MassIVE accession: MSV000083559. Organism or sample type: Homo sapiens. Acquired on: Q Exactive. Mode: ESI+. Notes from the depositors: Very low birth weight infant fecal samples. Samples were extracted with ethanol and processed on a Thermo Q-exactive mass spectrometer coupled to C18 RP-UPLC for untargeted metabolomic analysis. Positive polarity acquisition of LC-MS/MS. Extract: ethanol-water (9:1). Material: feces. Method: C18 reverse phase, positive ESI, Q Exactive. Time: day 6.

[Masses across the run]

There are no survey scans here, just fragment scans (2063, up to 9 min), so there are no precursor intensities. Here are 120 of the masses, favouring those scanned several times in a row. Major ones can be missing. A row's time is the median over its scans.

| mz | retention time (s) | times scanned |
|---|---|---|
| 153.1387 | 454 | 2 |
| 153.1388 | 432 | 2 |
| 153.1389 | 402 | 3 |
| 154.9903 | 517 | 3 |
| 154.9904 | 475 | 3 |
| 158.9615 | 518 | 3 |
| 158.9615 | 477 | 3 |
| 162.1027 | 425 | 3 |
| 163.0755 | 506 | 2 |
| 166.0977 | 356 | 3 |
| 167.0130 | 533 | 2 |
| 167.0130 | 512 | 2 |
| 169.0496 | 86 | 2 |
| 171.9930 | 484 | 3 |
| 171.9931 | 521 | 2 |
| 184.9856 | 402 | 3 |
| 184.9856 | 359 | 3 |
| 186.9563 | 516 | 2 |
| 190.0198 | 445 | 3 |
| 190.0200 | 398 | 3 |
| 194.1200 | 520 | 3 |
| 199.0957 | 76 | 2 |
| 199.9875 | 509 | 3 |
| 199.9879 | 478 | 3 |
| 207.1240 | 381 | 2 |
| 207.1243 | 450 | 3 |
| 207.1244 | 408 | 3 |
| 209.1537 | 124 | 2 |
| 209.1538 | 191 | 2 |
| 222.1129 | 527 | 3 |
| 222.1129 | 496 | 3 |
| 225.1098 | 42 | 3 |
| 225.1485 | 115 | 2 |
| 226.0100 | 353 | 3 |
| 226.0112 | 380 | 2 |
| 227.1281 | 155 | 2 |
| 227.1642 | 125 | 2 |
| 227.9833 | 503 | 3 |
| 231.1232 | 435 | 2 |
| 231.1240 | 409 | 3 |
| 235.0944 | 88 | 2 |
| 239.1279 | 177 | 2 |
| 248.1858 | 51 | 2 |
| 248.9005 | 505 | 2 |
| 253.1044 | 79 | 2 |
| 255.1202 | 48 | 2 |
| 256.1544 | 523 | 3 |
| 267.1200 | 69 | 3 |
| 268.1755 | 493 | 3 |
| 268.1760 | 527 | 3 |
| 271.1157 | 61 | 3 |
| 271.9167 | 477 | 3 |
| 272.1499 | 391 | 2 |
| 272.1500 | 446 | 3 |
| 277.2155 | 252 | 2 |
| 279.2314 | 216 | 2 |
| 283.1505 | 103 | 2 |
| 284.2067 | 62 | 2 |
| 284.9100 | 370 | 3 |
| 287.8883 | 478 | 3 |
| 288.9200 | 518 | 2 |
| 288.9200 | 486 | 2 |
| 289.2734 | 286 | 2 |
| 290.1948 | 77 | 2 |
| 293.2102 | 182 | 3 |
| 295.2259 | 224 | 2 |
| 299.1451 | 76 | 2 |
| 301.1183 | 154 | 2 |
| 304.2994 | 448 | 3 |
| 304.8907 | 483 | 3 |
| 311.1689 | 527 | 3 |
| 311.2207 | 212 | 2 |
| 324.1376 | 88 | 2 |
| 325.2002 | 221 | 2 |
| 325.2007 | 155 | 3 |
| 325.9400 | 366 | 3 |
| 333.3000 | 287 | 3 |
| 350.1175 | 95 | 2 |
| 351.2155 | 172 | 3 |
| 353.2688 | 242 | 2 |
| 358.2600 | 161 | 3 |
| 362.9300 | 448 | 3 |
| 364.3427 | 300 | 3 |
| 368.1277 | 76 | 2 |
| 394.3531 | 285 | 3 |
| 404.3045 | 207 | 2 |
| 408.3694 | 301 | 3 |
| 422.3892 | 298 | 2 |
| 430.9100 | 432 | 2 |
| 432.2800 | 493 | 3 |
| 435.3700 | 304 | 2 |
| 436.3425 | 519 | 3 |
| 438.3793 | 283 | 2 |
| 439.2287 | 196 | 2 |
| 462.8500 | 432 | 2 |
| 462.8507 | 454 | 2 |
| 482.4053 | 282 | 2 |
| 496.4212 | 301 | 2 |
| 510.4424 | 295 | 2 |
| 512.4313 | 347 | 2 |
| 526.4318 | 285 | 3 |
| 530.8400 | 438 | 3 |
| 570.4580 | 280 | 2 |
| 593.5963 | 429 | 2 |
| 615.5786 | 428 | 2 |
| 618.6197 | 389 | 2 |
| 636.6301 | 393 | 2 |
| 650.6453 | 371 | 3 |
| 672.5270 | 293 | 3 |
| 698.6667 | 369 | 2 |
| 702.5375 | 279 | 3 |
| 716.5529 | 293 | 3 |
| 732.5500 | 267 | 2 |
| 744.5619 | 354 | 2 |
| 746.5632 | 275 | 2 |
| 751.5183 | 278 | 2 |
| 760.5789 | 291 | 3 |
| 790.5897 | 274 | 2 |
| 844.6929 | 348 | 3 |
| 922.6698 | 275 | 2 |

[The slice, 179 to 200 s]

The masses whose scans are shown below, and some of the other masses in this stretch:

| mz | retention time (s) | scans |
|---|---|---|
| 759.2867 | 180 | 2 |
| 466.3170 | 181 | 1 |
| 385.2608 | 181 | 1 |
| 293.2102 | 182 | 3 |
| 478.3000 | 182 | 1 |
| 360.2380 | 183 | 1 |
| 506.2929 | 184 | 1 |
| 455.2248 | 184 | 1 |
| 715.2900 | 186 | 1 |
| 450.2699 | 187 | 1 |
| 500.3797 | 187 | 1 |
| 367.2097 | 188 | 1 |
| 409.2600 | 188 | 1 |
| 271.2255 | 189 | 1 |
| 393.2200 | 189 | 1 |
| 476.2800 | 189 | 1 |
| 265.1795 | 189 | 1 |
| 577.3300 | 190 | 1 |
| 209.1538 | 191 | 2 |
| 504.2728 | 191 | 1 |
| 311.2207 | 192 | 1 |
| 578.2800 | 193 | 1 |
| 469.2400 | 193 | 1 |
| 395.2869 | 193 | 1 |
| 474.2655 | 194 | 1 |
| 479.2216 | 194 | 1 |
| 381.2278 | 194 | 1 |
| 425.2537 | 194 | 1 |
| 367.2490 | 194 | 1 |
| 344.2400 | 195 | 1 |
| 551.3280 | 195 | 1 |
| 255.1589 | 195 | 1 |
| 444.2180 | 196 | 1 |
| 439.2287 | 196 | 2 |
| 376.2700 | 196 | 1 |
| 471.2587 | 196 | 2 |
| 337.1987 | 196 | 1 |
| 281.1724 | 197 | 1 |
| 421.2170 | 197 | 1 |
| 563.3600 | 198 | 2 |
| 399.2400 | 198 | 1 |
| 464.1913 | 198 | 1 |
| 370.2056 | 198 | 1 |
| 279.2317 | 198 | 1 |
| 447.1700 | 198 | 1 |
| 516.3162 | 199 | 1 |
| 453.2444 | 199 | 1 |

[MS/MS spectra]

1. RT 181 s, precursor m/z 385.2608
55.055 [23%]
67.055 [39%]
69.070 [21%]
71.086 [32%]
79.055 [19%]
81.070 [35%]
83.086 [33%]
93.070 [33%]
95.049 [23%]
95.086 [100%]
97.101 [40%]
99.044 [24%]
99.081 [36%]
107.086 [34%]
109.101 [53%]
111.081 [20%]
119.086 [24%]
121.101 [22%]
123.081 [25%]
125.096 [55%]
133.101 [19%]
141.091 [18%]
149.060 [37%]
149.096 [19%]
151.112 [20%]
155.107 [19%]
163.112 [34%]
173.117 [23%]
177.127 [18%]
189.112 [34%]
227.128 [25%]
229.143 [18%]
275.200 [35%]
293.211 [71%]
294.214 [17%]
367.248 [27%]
Tentative composition C21H37O6+.
Assigned peaks: 367.248 C21H35O5+ loss of H2O | 293.211 C18H29O3+ loss of C3H8O3 | 275.200 C18H27O2+ | 229.143 C12H21O4+ | 227.128 C12H19O4+ | 189.112 C9H17O4+ | 177.127 C12H17O+ | 173.117 C9H17O3+ | 163.112 C11H15O+ | 155.107 C9H15O2+ | 151.112 C10H15O+ | 149.096 C10H13O+ | 149.060 C9H9O2+ | 141.091 C8H13O2+ | 133.101 C10H13+ | 125.096 C8H13O+ | 123.081 C8H11O+ | 121.101 C9H13+ | 119.086 C9H11+ | 111.081 C7H11O+ | 109.101 C8H13+ | 107.086 C8H11+ | 99.081 C6H11O+ | 99.044 C5H7O2+ | 97.101 C7H13+ | 95.086 C7H11+ | 95.049 C6H7O+ | 93.070 C7H9+ | 83.086 C6H11+ | 81.070 C6H9+ | 79.055 C6H7+ | 71.086 C5H11+ | 69.070 C5H9+ | 67.055 C5H7+ | 55.055 C4H7+

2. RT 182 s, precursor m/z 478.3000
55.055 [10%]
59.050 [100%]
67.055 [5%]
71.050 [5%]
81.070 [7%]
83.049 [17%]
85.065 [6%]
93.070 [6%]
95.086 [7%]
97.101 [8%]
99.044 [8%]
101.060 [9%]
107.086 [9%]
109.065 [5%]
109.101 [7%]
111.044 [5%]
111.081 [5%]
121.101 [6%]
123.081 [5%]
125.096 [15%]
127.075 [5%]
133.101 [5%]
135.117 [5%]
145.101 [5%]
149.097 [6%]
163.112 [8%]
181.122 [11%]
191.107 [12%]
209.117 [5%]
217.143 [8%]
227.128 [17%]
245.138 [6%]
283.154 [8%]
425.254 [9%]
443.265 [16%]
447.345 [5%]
Ion C23H44NO9+, likely [M+NH4]+ of C23H40O9; structure open.
Assigned peaks: 443.265 C23H39O8+ loss of H2O + NH3 | 425.254 C23H37O7+ loss of 2 H2O + NH3 | 245.138 C12H21O5+ | 227.128 C12H19O4+ | 217.143 C11H21O4+ | 209.117 C12H17O3+ | 191.107 C12H15O2+ | 181.122 C11H17O2+ | 163.112 C11H15O+ | 149.097 C10H13O+ | 145.101 C11H13+ | 135.117 C10H15+ | 133.101 C10H13+ | 127.075 C7H11O2+ | 125.096 C8H13O+ | 123.081 C8H11O+ | 121.101 C9H13+ | 111.081 C7H11O+ | 111.044 C6H7O2+ | 109.101 C8H13+ | 109.065 C7H9O+ | 107.086 C8H11+ | 101.060 C5H9O2+ | 99.044 C5H7O2+ | 97.101 C7H13+ | 95.086 C7H11+ | 93.070 C7H9+ | 85.065 C5H9O+ | 83.049 C5H7O+ | 81.070 C6H9+ | 71.050 C4H7O+ | 67.055 C5H7+ | 59.050 C3H7O+ | 55.055 C4H7+

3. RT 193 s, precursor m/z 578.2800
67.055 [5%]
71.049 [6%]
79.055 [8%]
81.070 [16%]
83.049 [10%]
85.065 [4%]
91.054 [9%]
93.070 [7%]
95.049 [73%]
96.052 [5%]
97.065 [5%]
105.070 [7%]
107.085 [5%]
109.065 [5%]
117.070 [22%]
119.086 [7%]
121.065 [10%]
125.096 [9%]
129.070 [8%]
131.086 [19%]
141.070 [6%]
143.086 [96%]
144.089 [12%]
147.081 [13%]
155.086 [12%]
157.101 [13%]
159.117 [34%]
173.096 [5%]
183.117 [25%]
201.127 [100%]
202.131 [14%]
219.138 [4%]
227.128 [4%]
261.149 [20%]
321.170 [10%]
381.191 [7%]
Ion C26H44NO13+, likely [M+NH4]+ of C26H40O13; structure open.
Assigned peaks: 381.191 C20H29O7+ | 321.170 C18H25O5+ | 261.149 C16H21O3+ | 227.128 C12H19O4+ | 219.138 C14H19O2+ | 201.127 C14H17O+ | 183.117 C14H15+ | 173.096 C12H13O+ | 159.117 C12H15+ | 157.101 C12H13+ | 155.086 C12H11+ | 147.081 C10H11O+ | 143.086 C11H11+ | 141.070 C11H9+ | 131.086 C10H11+ | 129.070 C10H9+ | 125.096 C8H13O+ | 121.065 C8H9O+ | 119.086 C9H11+ | 117.070 C9H9+ | 109.065 C7H9O+ | 107.085 C8H11+ | 105.070 C8H9+ | 97.065 C6H9O+ | 95.049 C6H7O+ | 93.070 C7H9+ | 91.054 C7H7+ | 85.065 C5H9O+ | 83.049 C5H7O+ | 81.070 C6H9+ | 79.055 C6H7+ | 71.049 C4H7O+ | 67.055 C5H7+

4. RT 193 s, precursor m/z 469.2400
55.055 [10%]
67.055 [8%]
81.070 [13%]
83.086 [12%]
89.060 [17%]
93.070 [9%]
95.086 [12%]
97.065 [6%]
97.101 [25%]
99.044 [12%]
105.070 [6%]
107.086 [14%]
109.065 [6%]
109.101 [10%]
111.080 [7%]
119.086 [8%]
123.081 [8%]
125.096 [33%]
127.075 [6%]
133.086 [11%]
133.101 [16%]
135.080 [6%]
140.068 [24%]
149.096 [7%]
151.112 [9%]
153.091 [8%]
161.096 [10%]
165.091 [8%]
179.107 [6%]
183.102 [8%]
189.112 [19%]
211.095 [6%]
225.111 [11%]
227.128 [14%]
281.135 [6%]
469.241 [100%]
Tentative composition C22H38NaO9+.
Assigned peaks: 469.241 C22H38NaO9+ (precursor) | 281.135 C13H22NaO5+ | 227.128 C12H19O4+ | 211.095 C9H16NaO4+ | 189.112 C9H17O4+ | 183.102 C10H15O3+ | 179.107 C11H15O2+ | 165.091 C10H13O2+ | 161.096 C11H13O+ | 153.091 C9H13O2+ | 151.112 C10H15O+ | 149.096 C10H13O+ | 135.080 C9H11O+ | 133.101 C10H13+ | 133.086 C6H13O3+ | 127.075 C7H11O2+ | 125.096 C8H13O+ | 123.081 C8H11O+ | 119.086 C9H11+ | 111.080 C7H11O+ | 109.101 C8H13+ | 109.065 C7H9O+ | 107.086 C8H11+ | 105.070 C8H9+ | 99.044 C5H7O2+ | 97.101 C7H13+ | 97.065 C6H9O+ | 95.086 C7H11+ | 93.070 C7H9+ | 89.060 C4H9O2+ | 83.086 C6H11+ | 81.070 C6H9+ | 67.055 C5H7+ | 55.055 C4H7+

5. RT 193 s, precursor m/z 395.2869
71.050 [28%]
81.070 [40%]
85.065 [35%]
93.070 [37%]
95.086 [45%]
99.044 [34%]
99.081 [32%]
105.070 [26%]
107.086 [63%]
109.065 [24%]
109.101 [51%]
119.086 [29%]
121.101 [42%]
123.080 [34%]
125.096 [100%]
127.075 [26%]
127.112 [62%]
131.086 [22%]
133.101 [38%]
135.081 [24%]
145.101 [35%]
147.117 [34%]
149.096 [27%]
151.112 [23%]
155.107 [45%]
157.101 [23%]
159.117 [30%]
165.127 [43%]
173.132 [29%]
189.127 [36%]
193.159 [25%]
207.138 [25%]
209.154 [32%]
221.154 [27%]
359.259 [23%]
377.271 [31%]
By mass alone: 173.132 C13H17+, 159.117 C12H15+, 157.101 C12H13+, 149.096 C10H13O+, 147.117 C11H15+, 145.101 C11H13+, 133.101 C10H13+, 131.086 C10H11+, 121.101 C9H13+, 119.086 C9H11+, 109.101 C8H13+, 107.086 C8H11+, 105.070 C8H9+, 95.086 C7H11+, 93.070 C7H9+, 81.070 C6H9+, 71.050 C4H7O+.

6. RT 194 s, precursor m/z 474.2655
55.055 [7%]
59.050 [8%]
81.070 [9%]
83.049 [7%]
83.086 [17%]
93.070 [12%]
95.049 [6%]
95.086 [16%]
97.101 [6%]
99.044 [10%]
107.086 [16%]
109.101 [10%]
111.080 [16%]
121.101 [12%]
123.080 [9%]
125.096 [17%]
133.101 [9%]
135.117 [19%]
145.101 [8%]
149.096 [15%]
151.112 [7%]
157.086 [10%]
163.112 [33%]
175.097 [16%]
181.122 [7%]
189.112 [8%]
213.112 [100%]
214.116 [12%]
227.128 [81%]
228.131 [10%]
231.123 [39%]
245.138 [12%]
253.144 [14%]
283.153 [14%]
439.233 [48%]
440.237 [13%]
By mass alone: 145.101 C11H13+, 135.117 C10H15+, 133.101 C10H13+, 121.101 C9H13+, 109.101 C8H13+, 107.086 C8H11+, 97.101 C7H13+, 95.086 C7H11+, 93.070 C7H9+, 83.086 C6H11+, 81.070 C6H9+, 59.050 C3H7O+, 55.055 C4H7+.

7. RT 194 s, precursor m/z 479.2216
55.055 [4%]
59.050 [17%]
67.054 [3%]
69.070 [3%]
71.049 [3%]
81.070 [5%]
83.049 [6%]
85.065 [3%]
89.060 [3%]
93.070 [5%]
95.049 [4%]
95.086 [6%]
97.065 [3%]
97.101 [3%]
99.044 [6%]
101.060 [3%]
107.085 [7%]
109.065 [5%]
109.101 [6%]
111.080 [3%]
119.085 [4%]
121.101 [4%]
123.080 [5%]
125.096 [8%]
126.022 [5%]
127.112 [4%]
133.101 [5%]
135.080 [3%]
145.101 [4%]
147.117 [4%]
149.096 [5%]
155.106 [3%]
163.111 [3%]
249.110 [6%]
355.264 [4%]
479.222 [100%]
By mass alone: 147.117 C11H15+, 145.101 C11H13+, 133.101 C10H13+, 121.101 C9H13+, 119.085 C9H11+, 109.101 C8H13+, 107.085 C8H11+, 97.101 C7H13+, 97.065 C6H9O+, 95.086 C7H11+, 93.070 C7H9+, 89.060 C4H9O2+, 81.070 C6H9+, 69.070 C5H9+, 67.054 C5H7+, 59.050 C3H7O+, 55.055 C4H7+. Formula candidates: C20H35N2O11+, score 0.14.

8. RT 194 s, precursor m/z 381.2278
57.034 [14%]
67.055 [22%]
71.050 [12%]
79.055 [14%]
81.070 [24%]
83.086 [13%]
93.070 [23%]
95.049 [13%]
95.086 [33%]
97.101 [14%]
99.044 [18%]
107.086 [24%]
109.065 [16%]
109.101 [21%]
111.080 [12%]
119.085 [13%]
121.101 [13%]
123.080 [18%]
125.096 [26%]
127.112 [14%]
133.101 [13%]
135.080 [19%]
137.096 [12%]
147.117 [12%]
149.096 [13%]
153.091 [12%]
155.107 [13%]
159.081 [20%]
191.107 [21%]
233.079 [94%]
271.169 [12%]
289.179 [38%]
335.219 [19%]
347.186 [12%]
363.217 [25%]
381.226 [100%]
Ion formula C21H33O6+; adduct and structure open. This scan alone may not settle the call.
Assigned peaks: 381.226 C21H33O6+ (precursor) | 363.217 C21H31O5+ loss of H2O | 347.186 C20H27O5+ | 289.179 C18H25O3+ loss of C3H8O3 | 271.169 C18H23O2+ | 191.107 C12H15O2+ | 159.081 C11H11O+ | 155.107 C9H15O2+ | 153.091 C9H13O2+ | 149.096 C10H13O+ | 147.117 C11H15+ | 137.096 C9H13O+ | 135.080 C9H11O+ | 133.101 C10H13+ | 127.112 C8H15O+ | 125.096 C8H13O+ | 123.080 C8H11O+ | 121.101 C9H13+ | 119.085 C9H11+ | 111.080 C7H11O+ | 109.101 C8H13+ | 109.065 C7H9O+ | 107.086 C8H11+ | 99.044 C5H7O2+ | 97.101 C7H13+ | 95.086 C7H11+ | 95.049 C6H7O+ | 93.070 C7H9+ | 83.086 C6H11+ | 81.070 C6H9+ | 79.055 C6H7+ | 71.050 C4H7O+ | 67.055 C5H7+ | 57.034 C3H5O+

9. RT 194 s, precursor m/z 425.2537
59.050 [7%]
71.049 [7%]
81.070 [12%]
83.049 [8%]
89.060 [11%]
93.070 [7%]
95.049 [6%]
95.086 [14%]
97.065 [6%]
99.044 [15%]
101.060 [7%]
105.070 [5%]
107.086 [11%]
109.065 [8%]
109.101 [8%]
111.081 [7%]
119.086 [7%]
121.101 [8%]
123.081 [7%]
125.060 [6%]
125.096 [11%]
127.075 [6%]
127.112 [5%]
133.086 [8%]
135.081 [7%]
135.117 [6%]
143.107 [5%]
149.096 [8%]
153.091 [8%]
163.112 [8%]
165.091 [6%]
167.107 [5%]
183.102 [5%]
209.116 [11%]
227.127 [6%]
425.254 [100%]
Tentative composition C23H37O7+. This scan alone may not settle the call.
Assigned peaks: 425.254 C23H37O7+ (precursor) | 227.127 C12H19O4+ | 183.102 C10H15O3+ | 167.107 C10H15O2+ | 165.091 C10H13O2+ | 163.112 C11H15O+ | 153.091 C9H13O2+ | 149.096 C10H13O+ | 143.107 C8H15O2+ | 135.117 C10H15+ | 135.081 C9H11O+ | 133.086 C6H13O3+ | 127.112 C8H15O+ | 127.075 C7H11O2+ | 125.096 C8H13O+ | 125.060 C7H9O2+ | 123.081 C8H11O+ | 121.101 C9H13+ | 119.086 C9H11+ | 111.081 C7H11O+ | 109.101 C8H13+ | 109.065 C7H9O+ | 107.086 C8H11+ | 105.070 C8H9+ | 101.060 C5H9O2+ | 99.044 C5H7O2+ | 97.065 C6H9O+ | 95.086 C7H11+ | 95.049 C6H7O+ | 93.070 C7H9+ | 89.060 C4H9O2+ | 83.049 C5H7O+ | 81.070 C6H9+ | 71.049 C4H7O+ | 59.050 C3H7O+

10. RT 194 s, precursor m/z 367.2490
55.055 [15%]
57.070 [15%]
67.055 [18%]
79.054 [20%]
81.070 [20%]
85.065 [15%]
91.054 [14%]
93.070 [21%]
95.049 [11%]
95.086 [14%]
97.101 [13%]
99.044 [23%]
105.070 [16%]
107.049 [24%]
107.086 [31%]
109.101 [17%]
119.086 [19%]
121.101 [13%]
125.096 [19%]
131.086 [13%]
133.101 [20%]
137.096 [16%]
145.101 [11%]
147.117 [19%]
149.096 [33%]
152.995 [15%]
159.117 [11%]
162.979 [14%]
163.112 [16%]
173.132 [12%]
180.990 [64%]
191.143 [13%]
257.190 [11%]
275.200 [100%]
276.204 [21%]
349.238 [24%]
A weak lead: MG 18:4;O, C21H34O5, [M+H]+.
Assigned peaks: 349.238 C21H33O4+ loss of H2O | 275.200 C18H27O2+ loss of C3H8O3 | 257.190 C18H25O+ | 191.143 C13H19O+ | 173.132 C13H17+ | 163.112 C11H15O+ | 159.117 C12H15+ | 149.096 C10H13O+ | 147.117 C11H15+ | 145.101 C11H13+ | 137.096 C9H13O+ | 133.101 C10H13+ | 131.086 C10H11+ | 125.096 C8H13O+ | 121.101 C9H13+ | 119.086 C9H11+ | 109.101 C8H13+ | 107.086 C8H11+ | 107.049 C7H7O+ | 105.070 C8H9+ | 99.044 C5H7O2+ | 97.101 C7H13+ | 95.086 C7H11+ | 95.049 C6H7O+ | 93.070 C7H9+ | 91.054 C7H7+ | 85.065 C5H9O+ | 81.070 C6H9+ | 79.054 C6H7+ | 67.055 C5H7+ | 57.070 C4H9+ | 55.055 C4H7+

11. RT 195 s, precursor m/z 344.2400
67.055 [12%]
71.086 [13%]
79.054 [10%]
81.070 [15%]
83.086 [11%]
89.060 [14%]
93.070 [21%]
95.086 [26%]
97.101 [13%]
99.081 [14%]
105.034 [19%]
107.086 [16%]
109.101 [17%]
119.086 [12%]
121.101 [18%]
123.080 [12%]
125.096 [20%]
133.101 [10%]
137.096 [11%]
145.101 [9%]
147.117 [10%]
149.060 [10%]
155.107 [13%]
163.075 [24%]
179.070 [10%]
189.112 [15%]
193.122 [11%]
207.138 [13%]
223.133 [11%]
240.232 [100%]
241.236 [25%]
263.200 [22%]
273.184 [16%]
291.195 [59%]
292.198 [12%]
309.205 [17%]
By mass alone: 147.117 C11H15+, 145.101 C11H13+, 133.101 C10H13+, 121.101 C9H13+, 119.086 C9H11+, 109.101 C8H13+, 107.086 C8H11+, 97.101 C7H13+, 95.086 C7H11+, 93.070 C7H9+, 89.060 C4H9O2+, 83.086 C6H11+, 81.070 C6H9+, 79.054 C6H7+, 71.086 C5H11+, 67.055 C5H7+.

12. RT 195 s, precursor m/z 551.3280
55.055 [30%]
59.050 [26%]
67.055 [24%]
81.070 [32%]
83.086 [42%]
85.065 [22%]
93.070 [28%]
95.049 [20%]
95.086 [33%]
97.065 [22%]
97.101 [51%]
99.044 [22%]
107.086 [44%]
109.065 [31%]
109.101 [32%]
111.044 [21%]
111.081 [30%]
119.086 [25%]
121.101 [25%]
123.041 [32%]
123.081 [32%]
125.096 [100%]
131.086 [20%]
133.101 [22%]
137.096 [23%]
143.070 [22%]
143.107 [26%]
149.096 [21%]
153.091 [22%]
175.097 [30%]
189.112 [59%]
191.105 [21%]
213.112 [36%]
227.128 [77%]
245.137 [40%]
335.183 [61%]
By mass alone: 137.096 C9H13O+, 133.101 C10H13+, 131.086 C10H11+, 121.101 C9H13+, 119.086 C9H11+, 109.101 C8H13+, 107.086 C8H11+, 97.101 C7H13+, 95.086 C7H11+, 93.070 C7H9+, 83.086 C6H11+, 81.070 C6H9+, 67.055 C5H7+, 59.050 C3H7O+, 55.055 C4H7+.

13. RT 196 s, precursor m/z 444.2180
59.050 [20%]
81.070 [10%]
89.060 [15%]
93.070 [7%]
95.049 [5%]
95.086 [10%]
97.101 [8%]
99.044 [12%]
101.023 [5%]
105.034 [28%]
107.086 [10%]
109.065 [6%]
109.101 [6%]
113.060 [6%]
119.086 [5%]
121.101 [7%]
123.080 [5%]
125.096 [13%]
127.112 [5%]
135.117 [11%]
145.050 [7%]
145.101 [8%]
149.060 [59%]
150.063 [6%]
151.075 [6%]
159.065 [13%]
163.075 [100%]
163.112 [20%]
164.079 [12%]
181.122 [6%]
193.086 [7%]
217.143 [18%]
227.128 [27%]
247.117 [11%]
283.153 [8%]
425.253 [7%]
By mass alone: 145.101 C11H13+, 135.117 C10H15+, 121.101 C9H13+, 119.086 C9H11+, 109.101 C8H13+, 107.086 C8H11+, 101.023 C4H5O3+, 97.101 C7H13+, 95.086 C7H11+, 93.070 C7H9+, 89.060 C4H9O2+, 81.070 C6H9+, 59.050 C3H7O+. Formula candidates: C16H34N3O11+, score 0.10.

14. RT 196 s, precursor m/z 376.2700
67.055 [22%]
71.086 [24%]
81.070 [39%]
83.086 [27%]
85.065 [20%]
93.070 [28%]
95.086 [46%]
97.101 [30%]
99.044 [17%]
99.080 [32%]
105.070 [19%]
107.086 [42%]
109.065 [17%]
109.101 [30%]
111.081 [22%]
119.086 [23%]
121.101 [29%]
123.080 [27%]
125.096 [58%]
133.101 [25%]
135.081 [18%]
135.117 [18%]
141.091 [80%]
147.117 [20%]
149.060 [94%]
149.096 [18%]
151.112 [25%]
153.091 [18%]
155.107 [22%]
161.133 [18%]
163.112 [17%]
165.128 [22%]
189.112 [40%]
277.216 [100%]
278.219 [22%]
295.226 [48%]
Ion C19H38NO6+, likely [M+NH4]+ of C19H34O6; structure open.
Assigned peaks: 295.226 C18H31O3+ | 277.216 C18H29O2+ | 189.112 C9H17O4+ | 165.128 C11H17O+ | 163.112 C11H15O+ | 161.133 C12H17+ | 155.107 C9H15O2+ | 153.091 C9H13O2+ | 151.112 C10H15O+ | 149.096 C10H13O+ | 149.060 C9H9O2+ | 147.117 C11H15+ | 141.091 C8H13O2+ | 135.117 C10H15+ | 135.081 C9H11O+ | 133.101 C10H13+ | 125.096 C8H13O+ | 123.080 C8H11O+ | 121.101 C9H13+ | 119.086 C9H11+ | 111.081 C7H11O+ | 109.101 C8H13+ | 109.065 C7H9O+ | 107.086 C8H11+ | 105.070 C8H9+ | 99.080 C6H11O+ | 99.044 C5H7O2+ | 97.101 C7H13+ | 95.086 C7H11+ | 93.070 C7H9+ | 85.065 C5H9O+ | 83.086 C6H11+ | 81.070 C6H9+ | 71.086 C5H11+ | 67.055 C5H7+

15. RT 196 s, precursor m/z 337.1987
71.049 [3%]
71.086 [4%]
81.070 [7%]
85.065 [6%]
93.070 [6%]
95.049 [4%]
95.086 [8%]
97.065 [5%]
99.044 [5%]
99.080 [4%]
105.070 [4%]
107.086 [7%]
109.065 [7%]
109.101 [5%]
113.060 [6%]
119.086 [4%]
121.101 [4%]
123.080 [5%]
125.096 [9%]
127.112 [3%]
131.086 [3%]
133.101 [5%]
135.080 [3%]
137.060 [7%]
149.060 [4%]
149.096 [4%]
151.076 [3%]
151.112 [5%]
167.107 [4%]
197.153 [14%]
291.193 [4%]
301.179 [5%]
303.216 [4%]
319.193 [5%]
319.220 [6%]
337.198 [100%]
Losses from the precursor: 2 H2O to 301.179, CH2O2 to 291.193. By mass alone: 133.101 C10H13+, 131.086 C10H11+, 121.101 C9H13+, 119.086 C9H11+, 109.101 C8H13+, 107.086 C8H11+, 105.070 C8H9+, 95.086 C7H11+, 93.070 C7H9+, 81.070 C6H9+, 71.086 C5H11+.

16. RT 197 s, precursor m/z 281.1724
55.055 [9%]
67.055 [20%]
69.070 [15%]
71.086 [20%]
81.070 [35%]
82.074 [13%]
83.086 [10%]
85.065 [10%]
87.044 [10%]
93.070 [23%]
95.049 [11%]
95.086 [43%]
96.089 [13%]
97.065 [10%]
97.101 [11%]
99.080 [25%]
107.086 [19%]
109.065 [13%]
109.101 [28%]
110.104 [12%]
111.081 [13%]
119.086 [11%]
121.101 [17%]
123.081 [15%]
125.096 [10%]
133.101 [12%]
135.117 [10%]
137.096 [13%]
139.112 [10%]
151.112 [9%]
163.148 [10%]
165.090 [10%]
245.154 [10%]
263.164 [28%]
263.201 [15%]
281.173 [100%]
Ion C14H26NaO4+, likely [M+Na]+ of C14H26O4; structure open. This scan alone may not settle the call.
Candidates for C14H26O4 [M+Na]+, with the chance of each: Tetradecanedioic acid, O=C(O)CCCCCCCCCCCCC(=O)O: 14% | none of these: 86%
Assigned peaks: 281.173 C14H26NaO4+ (precursor) | 163.148 C12H19+ | 151.112 C10H15O+ | 139.112 C9H15O+ | 137.096 C9H13O+ | 135.117 C10H15+ | 133.101 C10H13+ | 125.096 C8H13O+ | 123.081 C8H11O+ | 121.101 C9H13+ | 119.086 C9H11+ | 111.081 C7H11O+ | 109.101 C8H13+ | 109.065 C7H9O+ | 107.086 C8H11+ | 99.080 C6H11O+ | 97.101 C7H13+ | 97.065 C6H9O+ | 95.086 C7H11+ | 95.049 C6H7O+ | 93.070 C7H9+ | 87.044 C4H7O2+ | 85.065 C5H9O+ | 83.086 C6H11+ | 81.070 C6H9+ | 71.086 C5H11+ | 69.070 C5H9+ | 67.055 C5H7+ | 55.055 C4H7+

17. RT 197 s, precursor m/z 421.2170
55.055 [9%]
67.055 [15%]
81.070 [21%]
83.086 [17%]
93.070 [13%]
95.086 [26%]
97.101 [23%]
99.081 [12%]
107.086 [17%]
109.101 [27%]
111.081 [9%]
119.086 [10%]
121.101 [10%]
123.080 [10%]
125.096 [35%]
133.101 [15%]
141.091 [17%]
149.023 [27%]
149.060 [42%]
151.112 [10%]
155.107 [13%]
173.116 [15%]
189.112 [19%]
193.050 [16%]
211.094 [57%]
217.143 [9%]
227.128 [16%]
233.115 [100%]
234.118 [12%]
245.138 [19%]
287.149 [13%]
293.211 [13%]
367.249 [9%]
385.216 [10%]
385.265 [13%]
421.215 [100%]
By mass alone: 133.101 C10H13+, 121.101 C9H13+, 119.086 C9H11+, 109.101 C8H13+, 107.086 C8H11+, 97.101 C7H13+, 95.086 C7H11+, 93.070 C7H9+, 83.086 C6H11+, 81.070 C6H9+, 67.055 C5H7+, 55.055 C4H7+.

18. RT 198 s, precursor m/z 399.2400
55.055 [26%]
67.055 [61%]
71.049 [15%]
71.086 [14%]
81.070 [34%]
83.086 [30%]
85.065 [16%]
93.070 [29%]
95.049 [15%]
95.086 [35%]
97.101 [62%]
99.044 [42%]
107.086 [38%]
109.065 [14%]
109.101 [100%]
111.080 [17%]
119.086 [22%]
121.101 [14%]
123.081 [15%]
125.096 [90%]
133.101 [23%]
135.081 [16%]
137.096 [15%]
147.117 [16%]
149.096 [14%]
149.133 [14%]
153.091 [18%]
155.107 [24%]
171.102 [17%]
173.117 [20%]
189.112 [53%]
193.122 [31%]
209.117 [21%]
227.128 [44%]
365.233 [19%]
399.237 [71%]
Ion C21H35O7+, likely [M+H]+ of C21H34O7; structure open.
Assigned peaks: 399.237 C21H35O7+ (precursor) | 227.128 C12H19O4+ | 209.117 C12H17O3+ | 193.122 C12H17O2+ | 189.112 C9H17O4+ | 173.117 C9H17O3+ | 171.102 C9H15O3+ | 155.107 C9H15O2+ | 153.091 C9H13O2+ | 149.133 C11H17+ | 149.096 C10H13O+ | 147.117 C11H15+ | 137.096 C9H13O+ | 135.081 C9H11O+ | 133.101 C10H13+ | 125.096 C8H13O+ | 123.081 C8H11O+ | 121.101 C9H13+ | 119.086 C9H11+ | 111.080 C7H11O+ | 109.101 C8H13+ | 109.065 C7H9O+ | 107.086 C8H11+ | 99.044 C5H7O2+ | 97.101 C7H13+ | 95.086 C7H11+ | 95.049 C6H7O+ | 93.070 C7H9+ | 85.065 C5H9O+ | 83.086 C6H11+ | 81.070 C6H9+ | 71.086 C5H11+ | 71.049 C4H7O+ | 67.055 C5H7+ | 55.055 C4H7+

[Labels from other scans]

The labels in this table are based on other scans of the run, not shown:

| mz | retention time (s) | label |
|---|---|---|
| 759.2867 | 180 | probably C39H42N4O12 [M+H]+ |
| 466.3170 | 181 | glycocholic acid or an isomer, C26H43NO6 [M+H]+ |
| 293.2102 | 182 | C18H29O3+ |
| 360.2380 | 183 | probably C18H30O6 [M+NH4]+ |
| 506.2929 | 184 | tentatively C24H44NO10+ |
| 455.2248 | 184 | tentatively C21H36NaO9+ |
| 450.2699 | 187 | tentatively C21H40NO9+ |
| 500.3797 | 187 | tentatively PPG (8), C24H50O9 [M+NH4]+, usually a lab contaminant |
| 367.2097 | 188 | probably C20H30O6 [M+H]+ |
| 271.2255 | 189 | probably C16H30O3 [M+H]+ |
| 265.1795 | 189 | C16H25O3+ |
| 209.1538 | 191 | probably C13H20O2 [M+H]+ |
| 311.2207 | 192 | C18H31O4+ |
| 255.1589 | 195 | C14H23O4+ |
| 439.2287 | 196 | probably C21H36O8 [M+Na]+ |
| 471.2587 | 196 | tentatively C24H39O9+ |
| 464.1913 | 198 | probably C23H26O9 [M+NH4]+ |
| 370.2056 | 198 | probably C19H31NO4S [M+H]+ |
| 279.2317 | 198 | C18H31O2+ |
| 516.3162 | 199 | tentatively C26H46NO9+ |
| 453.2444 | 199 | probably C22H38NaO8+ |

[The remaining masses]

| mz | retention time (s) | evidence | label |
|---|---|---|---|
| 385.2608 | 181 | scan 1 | tentatively C21H37O6+ |
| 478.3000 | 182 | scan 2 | probably C23H40O9 [M+NH4]+ |
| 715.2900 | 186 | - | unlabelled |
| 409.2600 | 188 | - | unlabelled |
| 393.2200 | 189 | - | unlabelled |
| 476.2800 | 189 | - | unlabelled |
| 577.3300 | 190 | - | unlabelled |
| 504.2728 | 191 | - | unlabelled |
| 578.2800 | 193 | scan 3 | probably C26H40O13 [M+NH4]+ |
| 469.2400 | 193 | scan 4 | tentatively C22H38NaO9+ |
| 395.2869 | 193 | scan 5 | unlabelled |
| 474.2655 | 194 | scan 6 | unlabelled |
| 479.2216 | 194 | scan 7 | unlabelled |
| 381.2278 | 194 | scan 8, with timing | probably C21H33O6+, though it may just be [M+Na]+ of the molecule that gives 376.2700 (C19H34O6) |
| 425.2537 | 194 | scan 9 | tentatively C23H37O7+ |
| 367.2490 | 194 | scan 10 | tentatively MG 18:4;O, C21H34O5 [M+H]+ |
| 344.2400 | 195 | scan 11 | unlabelled |
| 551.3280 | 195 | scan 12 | unlabelled |
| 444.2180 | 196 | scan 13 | unlabelled |
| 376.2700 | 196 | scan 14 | probably C19H34O6 [M+NH4]+ |
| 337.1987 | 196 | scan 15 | unlabelled |
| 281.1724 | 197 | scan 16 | probably C14H26O4 [M+Na]+ |
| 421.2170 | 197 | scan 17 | unlabelled |
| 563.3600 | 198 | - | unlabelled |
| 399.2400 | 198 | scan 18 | probably C21H34O7 [M+H]+ |
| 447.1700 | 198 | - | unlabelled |